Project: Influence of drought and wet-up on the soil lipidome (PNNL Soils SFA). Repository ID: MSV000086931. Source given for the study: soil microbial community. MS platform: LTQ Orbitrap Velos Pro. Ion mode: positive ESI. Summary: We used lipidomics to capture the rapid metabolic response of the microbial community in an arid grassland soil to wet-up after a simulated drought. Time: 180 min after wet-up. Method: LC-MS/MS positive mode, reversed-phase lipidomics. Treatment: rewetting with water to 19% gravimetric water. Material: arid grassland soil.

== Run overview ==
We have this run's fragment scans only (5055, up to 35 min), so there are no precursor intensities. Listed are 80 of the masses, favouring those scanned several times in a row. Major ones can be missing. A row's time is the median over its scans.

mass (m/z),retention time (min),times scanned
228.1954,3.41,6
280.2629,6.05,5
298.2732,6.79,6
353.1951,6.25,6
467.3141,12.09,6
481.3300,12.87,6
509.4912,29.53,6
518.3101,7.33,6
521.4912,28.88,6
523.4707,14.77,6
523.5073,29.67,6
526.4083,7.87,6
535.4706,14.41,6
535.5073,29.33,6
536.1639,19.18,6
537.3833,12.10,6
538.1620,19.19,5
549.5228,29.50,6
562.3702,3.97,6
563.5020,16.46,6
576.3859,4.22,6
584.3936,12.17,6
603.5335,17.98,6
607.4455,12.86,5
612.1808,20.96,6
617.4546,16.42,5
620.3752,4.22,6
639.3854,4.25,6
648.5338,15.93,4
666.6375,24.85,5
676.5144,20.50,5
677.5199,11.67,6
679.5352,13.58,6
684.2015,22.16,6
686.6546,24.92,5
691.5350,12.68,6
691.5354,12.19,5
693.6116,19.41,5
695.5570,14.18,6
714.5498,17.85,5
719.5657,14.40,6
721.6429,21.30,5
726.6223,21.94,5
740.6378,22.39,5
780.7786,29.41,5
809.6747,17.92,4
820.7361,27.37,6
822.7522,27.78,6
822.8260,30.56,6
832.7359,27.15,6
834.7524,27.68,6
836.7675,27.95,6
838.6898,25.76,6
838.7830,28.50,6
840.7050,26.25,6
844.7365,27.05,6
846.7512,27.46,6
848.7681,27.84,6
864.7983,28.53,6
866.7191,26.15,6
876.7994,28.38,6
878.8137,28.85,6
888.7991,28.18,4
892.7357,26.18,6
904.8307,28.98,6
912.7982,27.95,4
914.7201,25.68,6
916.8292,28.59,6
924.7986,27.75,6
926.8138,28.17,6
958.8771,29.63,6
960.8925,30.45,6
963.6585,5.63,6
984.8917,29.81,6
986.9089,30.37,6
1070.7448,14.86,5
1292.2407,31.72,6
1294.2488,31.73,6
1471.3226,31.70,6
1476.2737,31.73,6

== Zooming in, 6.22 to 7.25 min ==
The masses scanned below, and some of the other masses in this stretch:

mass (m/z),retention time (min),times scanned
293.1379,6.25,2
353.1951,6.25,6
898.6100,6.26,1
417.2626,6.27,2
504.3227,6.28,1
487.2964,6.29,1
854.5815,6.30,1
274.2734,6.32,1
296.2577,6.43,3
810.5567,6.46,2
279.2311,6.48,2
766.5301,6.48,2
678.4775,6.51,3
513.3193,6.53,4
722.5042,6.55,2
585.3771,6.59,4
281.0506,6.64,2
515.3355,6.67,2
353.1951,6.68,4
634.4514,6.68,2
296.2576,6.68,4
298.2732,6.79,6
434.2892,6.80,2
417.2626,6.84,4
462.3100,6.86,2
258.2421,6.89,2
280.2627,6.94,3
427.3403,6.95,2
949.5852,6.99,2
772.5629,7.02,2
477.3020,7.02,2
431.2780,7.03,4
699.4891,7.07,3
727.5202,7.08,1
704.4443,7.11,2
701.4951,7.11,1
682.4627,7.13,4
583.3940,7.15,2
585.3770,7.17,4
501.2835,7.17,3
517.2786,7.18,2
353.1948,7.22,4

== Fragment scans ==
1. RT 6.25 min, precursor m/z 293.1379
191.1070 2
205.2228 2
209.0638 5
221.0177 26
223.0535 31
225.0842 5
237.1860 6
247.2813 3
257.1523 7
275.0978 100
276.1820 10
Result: Ion formula C16H21O5+; adduct and structure open. This scan alone may not settle the call. Some main peaks are unassigned, so the spectrum may be mixed.

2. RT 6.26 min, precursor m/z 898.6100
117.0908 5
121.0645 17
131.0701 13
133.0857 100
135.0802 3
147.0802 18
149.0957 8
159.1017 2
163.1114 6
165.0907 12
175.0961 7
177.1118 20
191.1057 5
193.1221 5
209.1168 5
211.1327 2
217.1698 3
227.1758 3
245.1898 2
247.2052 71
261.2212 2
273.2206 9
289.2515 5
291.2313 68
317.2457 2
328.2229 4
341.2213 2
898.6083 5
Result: Tentatively CCCCCCCCCc1ccc(OCCOCCOCCOCCOCCOCCOCCOCCOCCOCCOCCOCCOCCOCCOCCO)cc1 or a related isomer (C45H84O16, [M+NH4]+). (p = 0.52).
Ranked candidates for C45H84O16 [M+NH4]+:
  CCCCCCCCCc1ccc(OCCOCCOCCOCCOCCOCCOCCOCCOCCOCCOCCOCCOCCOCCOCCO)cc1: 0.25
  CCCCCC(C)(CC)c1ccc(OCCOCCOCCOCCOCCOCCOCCOCCOCCOCCOCCOCCOCCOCCOCCO)cc1: 0.04
  not listed: 0.71
Peaks:
  898.6083: C45H88NO16+ precursor
  291.2313: C19H31O2+
  289.2515: C20H33O+
  273.2206: C19H29O+
  247.2052: C17H27O+
  209.1168: C12H17O3+
  193.1221: C12H17O2+
  191.1057: C12H15O2+
  177.1118: C8H17O4+
  175.0961: C8H15O4+
  165.0907: C10H13O2+
  163.1114: C11H15O+
  149.0957: C10H13O+
  147.0802: C10H11O+
  133.0857: C6H13O3+
  131.0701: C6H11O3+
  121.0645: C8H9O+
  117.0908: C6H13O2+

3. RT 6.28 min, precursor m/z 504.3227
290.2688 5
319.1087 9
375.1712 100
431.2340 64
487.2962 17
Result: Best ion formula, uncertain: C29H47NO4P+. (p = 0.59).
Ranked candidates for C29H43O4P [M+NH4]+:
  CC(C)(C)c1cc2c(c(C(C)(C)C)c1)OP(=O)(O)Oc1c(cc(C(C)(C)C)cc1C(C)(C)C)C2: 0.47
  not listed: 0.53
Peaks:
  487.2962: C29H44O4P+ (NH3 lost)
  431.2340: C25H36O4P+ (C4H11N lost)
  375.1712: C21H28O4P+
  319.1087: C17H20O4P+

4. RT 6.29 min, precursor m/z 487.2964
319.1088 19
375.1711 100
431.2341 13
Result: Tentatively CC(C)(C)c1cc2c(c(C(C)(C)C)c1)OP(=O)(O)Oc1c(cc(C(C)(C)C)cc1C(C)(C)C)C2 (C29H43O4P, [M+H]+). (p = 0.54). Class: Organic phosphoric acids and derivatives.
Ranked candidates for C29H43O4P [M+H]+:
  CC(C)(C)c1cc2c(c(C(C)(C)C)c1)OP(=O)(O)Oc1c(cc(C(C)(C)C)cc1C(C)(C)C)C2: 0.54
  CC(C)(C)c1ccc2c(C(C)(C)C)c1Cc1c(C(C)(C)C)ccc(c1C(C)(C)C)OP(=O)(O)O2: 0.04
  COP1(=O)Oc2c(cc(C(C)(C)C)cc2C(C)(C)C)-c2cc(C(C)(C)C)cc(C(C)(C)C)c2O1: 0.04
  CC(C)(C)c1cc2c(c(C(C)(C)C)c1)Cc1c(cc(C(C)(C)C)cc1C(C)(C)C)OP(=O)(O)O2: 0.04
  not listed: 0.34
Peaks:
  431.2341: C25H36O4P+ (C4H8 lost)
  375.1711: C21H28O4P+
  319.1088: C17H20O4P+

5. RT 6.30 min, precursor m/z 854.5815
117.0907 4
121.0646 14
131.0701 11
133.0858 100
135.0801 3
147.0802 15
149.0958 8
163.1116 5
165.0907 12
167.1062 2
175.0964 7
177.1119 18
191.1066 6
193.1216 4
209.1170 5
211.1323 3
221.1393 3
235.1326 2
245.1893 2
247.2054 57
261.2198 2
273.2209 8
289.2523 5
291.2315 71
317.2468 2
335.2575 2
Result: Tentatively CCCCCCCCCc1ccc(OCCOCCOCCOCCOCCOCCOCCOCCOCCOCCOCCOCCOCCOCCO)cc1 or a related isomer (C43H80O15, [M+NH4]+). (p = 0.52). Class: Phenol ethers.
Ranked candidates for C43H80O15 [M+NH4]+:
  CCCCCCCCCc1ccc(OCCOCCOCCOCCOCCOCCOCCOCCOCCOCCOCCOCCOCCOCCO)cc1: 0.23
  CCC(C)CCC(CC)c1ccc(OCCOCCOCCOCCOCCOCCOCCOCCOCCOCCOCCOCCOCCOCCO)cc1: 0.04
  CCCCCCC(C)(C)c1ccc(OCCOCCOCCOCCOCCOCCOCCOCCOCCOCCOCCOCCOCCOCCO)cc1: 0.03
  not listed: 0.70
Peaks:
  291.2315: C19H31O2+
  289.2523: C20H33O+
  273.2209: C19H29O+
  247.2054: C17H27O+
  209.1170: C12H17O3+
  193.1216: C12H17O2+
  191.1066: C12H15O2+
  177.1119: C8H17O4+
  175.0964: C8H15O4+
  165.0907: C10H13O2+
  163.1116: C11H15O+
  149.0958: C10H13O+
  147.0802: C10H11O+
  133.0858: C6H13O3+
  131.0701: C6H11O3+
  121.0646: C8H9O+

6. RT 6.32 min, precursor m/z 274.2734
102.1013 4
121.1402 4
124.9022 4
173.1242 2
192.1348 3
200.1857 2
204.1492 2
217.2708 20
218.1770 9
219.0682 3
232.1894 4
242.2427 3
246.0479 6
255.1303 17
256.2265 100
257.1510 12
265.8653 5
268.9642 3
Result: Best ion formula, uncertain: C16H36NO2+. Some main peaks are unassigned, so the spectrum may be mixed.

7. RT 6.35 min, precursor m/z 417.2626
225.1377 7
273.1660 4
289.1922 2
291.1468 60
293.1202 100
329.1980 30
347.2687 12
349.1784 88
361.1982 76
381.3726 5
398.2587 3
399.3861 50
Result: Ion formula C25H37O5+; adduct and structure open. This scan alone may not settle the call. Some main peaks are unassigned, so the spectrum may be mixed.

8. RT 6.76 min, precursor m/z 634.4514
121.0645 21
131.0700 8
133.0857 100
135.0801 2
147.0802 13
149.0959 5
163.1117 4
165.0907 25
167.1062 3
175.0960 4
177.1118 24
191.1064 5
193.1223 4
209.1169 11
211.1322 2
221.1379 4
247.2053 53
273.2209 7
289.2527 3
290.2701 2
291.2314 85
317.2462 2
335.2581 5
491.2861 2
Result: Tentatively Nonoxynol-9, CCCCCCCCCc1ccc(OCCOCCOCCOCCOCCOCCOCCOCCOCCO)cc1 (C33H60O10, [M+NH4]+). (p = 0.52). Class: Phenol ethers.
Ranked candidates for C33H60O10 [M+NH4]+:
  Nonoxynol-9, CCCCCCCCCc1ccc(OCCOCCOCCOCCOCCOCCOCCOCCOCCO)cc1: 0.52
  CCC(C)CCC(CC)c1ccc(OCCOCCOCCOCCOCCOCCOCCOCCOCCO)cc1: 0.07
  CCC(C)CC(C)(CC)c1ccc(OCCOCCOCCOCCOCCOCCOCCOCCOCCO)cc1: 0.06
  CCCCCCC(C)(C)c1ccc(OCCOCCOCCOCCOCCOCCOCCOCCOCCO)cc1: 0.05
  not listed: 0.30
Peaks:
  335.2581: C21H35O3+
  291.2314: C19H31O2+
  273.2209: C19H29O+
  247.2053: C17H27O+
  209.1169: C12H17O3+
  191.1064: C12H15O2+
  177.1118: C8H17O4+
  165.0907: C10H13O2+
  163.1117: C11H15O+
  149.0959: C10H13O+
  147.0802: C10H11O+
  133.0857: C6H13O3+
  131.0700: C6H11O3+
  121.0645: C8H9O+

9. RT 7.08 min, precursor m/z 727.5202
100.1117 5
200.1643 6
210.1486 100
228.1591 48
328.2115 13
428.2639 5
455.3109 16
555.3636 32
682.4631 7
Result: Best ion formula, uncertain: C38H71N4O9+. (p = 0.59).
Peaks:
  682.4631: C36H64N3O9+ (C2H7N lost)
  555.3636: C29H51N2O8+
  455.3109: C24H43N2O6+
  428.2639: C22H38NO7+
  328.2115: C17H30NO5+
  228.1591: C12H22NO3+
  210.1486: C12H20NO2+
  200.1643: C11H22NO2+
  100.1117: C6H14N+

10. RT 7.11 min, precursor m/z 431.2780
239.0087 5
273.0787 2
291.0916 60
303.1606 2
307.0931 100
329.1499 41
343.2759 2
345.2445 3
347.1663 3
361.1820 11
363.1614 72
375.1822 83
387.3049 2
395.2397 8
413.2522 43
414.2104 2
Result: Ion formula C26H39O5+; adduct and structure open. This scan alone may not settle the call. Some main peaks are unassigned, so the spectrum may be mixed.

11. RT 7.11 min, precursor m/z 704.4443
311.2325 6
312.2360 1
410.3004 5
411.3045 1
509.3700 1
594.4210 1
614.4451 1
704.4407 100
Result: Tentatively Enniatin A, CCC(C)C1C(=O)OC(C(C)C)C(=O)N(C)C(C(C)CC)C(=O)OC(C(C)C)C(=O)N(C)C(C(C)CC)C(=O)OC(C(C)C)C(=O)N1C or a related isomer (C36H63N3O9, [M+Na]+). (p = 0.52). Class: Peptidomimetics. Another ion of the same compound would help confirm this.
Peaks:
  704.4407: C36H63N3NaO9+ precursor
  594.4210: C34H57N3NaO4+
  509.3700: C30H50N2NaO3+

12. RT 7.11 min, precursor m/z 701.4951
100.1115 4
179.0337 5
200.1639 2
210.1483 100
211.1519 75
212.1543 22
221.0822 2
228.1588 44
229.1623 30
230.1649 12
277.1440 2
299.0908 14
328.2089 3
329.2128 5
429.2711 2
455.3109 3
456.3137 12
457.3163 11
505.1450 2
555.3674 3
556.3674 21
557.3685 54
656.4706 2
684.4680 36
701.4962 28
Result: Likely Enniatin A, CCC(C)C1C(=O)OC(C(C)C)C(=O)N(C)C(C(C)CC)C(=O)OC(C(C)C)C(=O)N(C)C(C(C)CC)C(=O)OC(C(C)C)C(=O)N1C or a close isomer (C36H63N3O9, [M+NH4]+). (p = 0.79) Class: Peptidomimetics. What was isolated is the M+2 isotope of that ion.

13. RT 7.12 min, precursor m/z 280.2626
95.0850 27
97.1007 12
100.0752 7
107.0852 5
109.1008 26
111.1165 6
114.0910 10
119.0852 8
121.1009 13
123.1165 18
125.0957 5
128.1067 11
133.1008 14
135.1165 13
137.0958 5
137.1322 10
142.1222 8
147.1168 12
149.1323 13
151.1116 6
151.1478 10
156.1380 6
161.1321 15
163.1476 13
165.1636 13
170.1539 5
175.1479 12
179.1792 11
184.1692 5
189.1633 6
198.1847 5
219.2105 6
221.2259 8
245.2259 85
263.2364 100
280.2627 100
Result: A weak lead: FA 18:2 amide, C18H33NO, [M+H]+. (p = 0.65).
Peaks:
  280.2627: C18H34NO+ precursor
  263.2364: C18H31O+ (NH3 lost)
  245.2259: C18H29+ (H2O + NH3 lost)
  221.2259: C16H29+ (C2H5NO lost)
  219.2105: C16H27+ (C2H7NO lost)
  198.1847: C12H24NO+ (C6H10 lost)
  184.1692: C11H22NO+ (C7H12 lost)
  179.1792: C13H23+
  170.1539: C10H20NO+
  165.1636: C12H21+
  163.1476: C12H19+
  156.1380: C9H18NO+
  151.1478: C11H19+
  151.1116: C10H15O+
  149.1323: C11H17+
  147.1168: C11H15+
  142.1222: C8H16NO+
  137.1322: C10H17+
  137.0958: C9H13O+
  135.1165: C10H15+
  133.1008: C10H13+
  128.1067: C7H14NO+
  125.0957: C8H13O+
  123.1165: C9H15+
  121.1009: C9H13+
  119.0852: C9H11+
  114.0910: C6H12NO+
  111.1165: C8H15+
  109.1008: C8H13+
  107.0852: C8H11+
  100.0752: C5H10NO+
  97.1007: C7H13+
  95.0850: C7H11+

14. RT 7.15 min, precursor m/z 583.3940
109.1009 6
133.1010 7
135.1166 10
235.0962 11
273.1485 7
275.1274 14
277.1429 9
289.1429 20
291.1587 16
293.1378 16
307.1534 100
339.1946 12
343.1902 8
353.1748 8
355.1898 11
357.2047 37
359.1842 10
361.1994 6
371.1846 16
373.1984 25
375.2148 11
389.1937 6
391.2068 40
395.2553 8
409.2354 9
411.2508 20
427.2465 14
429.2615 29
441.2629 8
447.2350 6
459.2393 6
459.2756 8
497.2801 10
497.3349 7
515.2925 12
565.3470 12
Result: Fragments with one fitting formula: 135.1166 C10H15+, 133.1010 C10H13+, 109.1009 C8H13+. Formula: undetermined. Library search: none.

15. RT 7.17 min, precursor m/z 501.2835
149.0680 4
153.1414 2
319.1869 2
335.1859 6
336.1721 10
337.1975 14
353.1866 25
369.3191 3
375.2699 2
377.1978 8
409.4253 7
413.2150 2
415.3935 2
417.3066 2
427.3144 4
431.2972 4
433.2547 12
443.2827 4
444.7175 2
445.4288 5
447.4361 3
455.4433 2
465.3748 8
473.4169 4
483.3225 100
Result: Best ion formula, uncertain: C29H41O7+. This scan alone may not settle the call. Some main peaks are unassigned, so the spectrum may be mixed.

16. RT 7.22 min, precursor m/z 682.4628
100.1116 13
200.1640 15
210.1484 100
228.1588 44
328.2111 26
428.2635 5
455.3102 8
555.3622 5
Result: Comes out with scan 11, and together they fit one molecule, C36H63N3O9, as [M+Na]+ there and [M+H]+ here. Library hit: Enniatin A; C36H63N3O9; [M+H]+; CCC(C)C1C(=O)OC(C(C)C)C(=O)N(C)C(C(C)CC)C(=O)OC(C(C)C)C(=O)N(C)C(C(C)CC)C(=O)OC(C(C)C)C(=O)N1C. Stereochemistry is not determined. (Organic acids and derivatives / Peptidomimetics).
Peaks:
  555.3622: C29H51N2O8+
  455.3102: C24H43N2O6+
  428.2635: C22H38NO7+
  328.2111: C17H30NO5+
  228.1588: C12H22NO3+
  210.1484: C12H20NO2+
  200.1640: C11H22NO2+
  100.1116: C6H14N+

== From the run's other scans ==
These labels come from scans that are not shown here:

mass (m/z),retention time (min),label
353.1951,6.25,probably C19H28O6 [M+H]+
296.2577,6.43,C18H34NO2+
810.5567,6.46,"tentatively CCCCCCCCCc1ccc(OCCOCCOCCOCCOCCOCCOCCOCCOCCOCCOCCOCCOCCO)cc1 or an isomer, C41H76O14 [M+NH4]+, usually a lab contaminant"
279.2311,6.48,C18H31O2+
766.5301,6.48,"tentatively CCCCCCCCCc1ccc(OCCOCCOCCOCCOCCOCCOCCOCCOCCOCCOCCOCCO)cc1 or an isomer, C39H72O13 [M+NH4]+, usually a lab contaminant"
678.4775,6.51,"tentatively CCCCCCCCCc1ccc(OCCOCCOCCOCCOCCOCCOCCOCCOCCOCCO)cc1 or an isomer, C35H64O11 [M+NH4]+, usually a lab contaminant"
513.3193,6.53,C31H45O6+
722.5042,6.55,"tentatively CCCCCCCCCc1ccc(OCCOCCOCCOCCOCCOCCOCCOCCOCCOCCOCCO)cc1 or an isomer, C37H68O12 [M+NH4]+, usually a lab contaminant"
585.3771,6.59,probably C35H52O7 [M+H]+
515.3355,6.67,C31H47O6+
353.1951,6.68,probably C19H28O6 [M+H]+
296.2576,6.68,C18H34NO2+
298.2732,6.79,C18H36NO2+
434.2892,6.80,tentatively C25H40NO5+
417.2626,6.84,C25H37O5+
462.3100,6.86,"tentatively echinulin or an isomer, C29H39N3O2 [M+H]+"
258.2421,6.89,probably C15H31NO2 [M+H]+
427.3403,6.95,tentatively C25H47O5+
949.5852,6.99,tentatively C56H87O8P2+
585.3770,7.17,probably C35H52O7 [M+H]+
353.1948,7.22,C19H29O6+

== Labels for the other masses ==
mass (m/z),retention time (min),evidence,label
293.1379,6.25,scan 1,probably C16H21O5+ (the spectrum may be mixed)
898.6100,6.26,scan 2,"tentatively CCCCCCCCCc1ccc(OCCOCCOCCOCCOCCOCCOCCOCCOCCOCCOCCOCCOCCOCCOCCO)cc1 or an isomer, C45H84O16 [M+NH4]+, usually a lab contaminant"
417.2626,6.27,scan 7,probably C25H37O5+ (the spectrum may be mixed)
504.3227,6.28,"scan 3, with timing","probably [M+NH4]+ of the molecule that gives 487.2964 (C29H43O4P), usually a lab contaminant"
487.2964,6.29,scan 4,"tentatively CC(C)(C)c1cc2c(c(C(C)(C)C)c1)OP(=O)(O)Oc1c(cc(C(C)(C)C)cc1C(C)(C)C)C2, C29H43O4P [M+H]+, usually a lab contaminant"
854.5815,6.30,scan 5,"tentatively CCCCCCCCCc1ccc(OCCOCCOCCOCCOCCOCCOCCOCCOCCOCCOCCOCCOCCOCCO)cc1 or an isomer, C43H80O15 [M+NH4]+, usually a lab contaminant"
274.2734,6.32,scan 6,tentatively C16H36NO2+ (the spectrum may be mixed)
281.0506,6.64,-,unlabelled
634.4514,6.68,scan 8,"tentatively Nonoxynol-9, C33H60O10 [M+NH4]+, usually a lab contaminant"
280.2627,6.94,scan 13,"tentatively FA 18:2 amide, C18H33NO [M+H]+, usually a lab contaminant"
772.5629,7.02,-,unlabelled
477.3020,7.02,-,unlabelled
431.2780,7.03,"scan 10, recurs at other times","probably C26H39O5+ (the spectrum may be mixed) (perhaps background, or a peak's tail)"
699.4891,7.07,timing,probably [M+NH4]+ of the molecule that gives 682.4627 (putatively Enniatin A or an isomer)
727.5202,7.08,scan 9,tentatively C38H71N4O9+
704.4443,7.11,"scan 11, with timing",probably [M+Na]+ of the molecule that gives 682.4627 (putatively Enniatin A or an isomer)
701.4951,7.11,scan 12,perhaps an isotope peak of C36H67N4O9+
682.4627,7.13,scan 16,"putatively Enniatin A or an isomer, C36H63N3O9 [M+H]+"
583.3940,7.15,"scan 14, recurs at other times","unlabelled (perhaps background, or a peak's tail)"
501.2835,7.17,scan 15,tentatively C29H41O7+ (the spectrum may be mixed)
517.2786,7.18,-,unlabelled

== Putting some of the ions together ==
- At 6.29 min, 2 masses probably come from one molecule, tentatively CC(C)(C)c1cc2c(c(C(C)(C)C)c1)OP(=O)(O)Oc1c(cc(C(C)(C)C)cc1C(C)(C)C)C2 (C29H43O4P), usually a lab contaminant: 487.2964 [M+H]+ and 504.3227 [M+NH4]+.
- At 7.13 min, 3 masses probably come from one molecule, putatively Enniatin A or an isomer (C36H63N3O9): 682.4627 [M+H]+, 704.4443 [M+Na]+ and 699.4891 [M+NH4]+.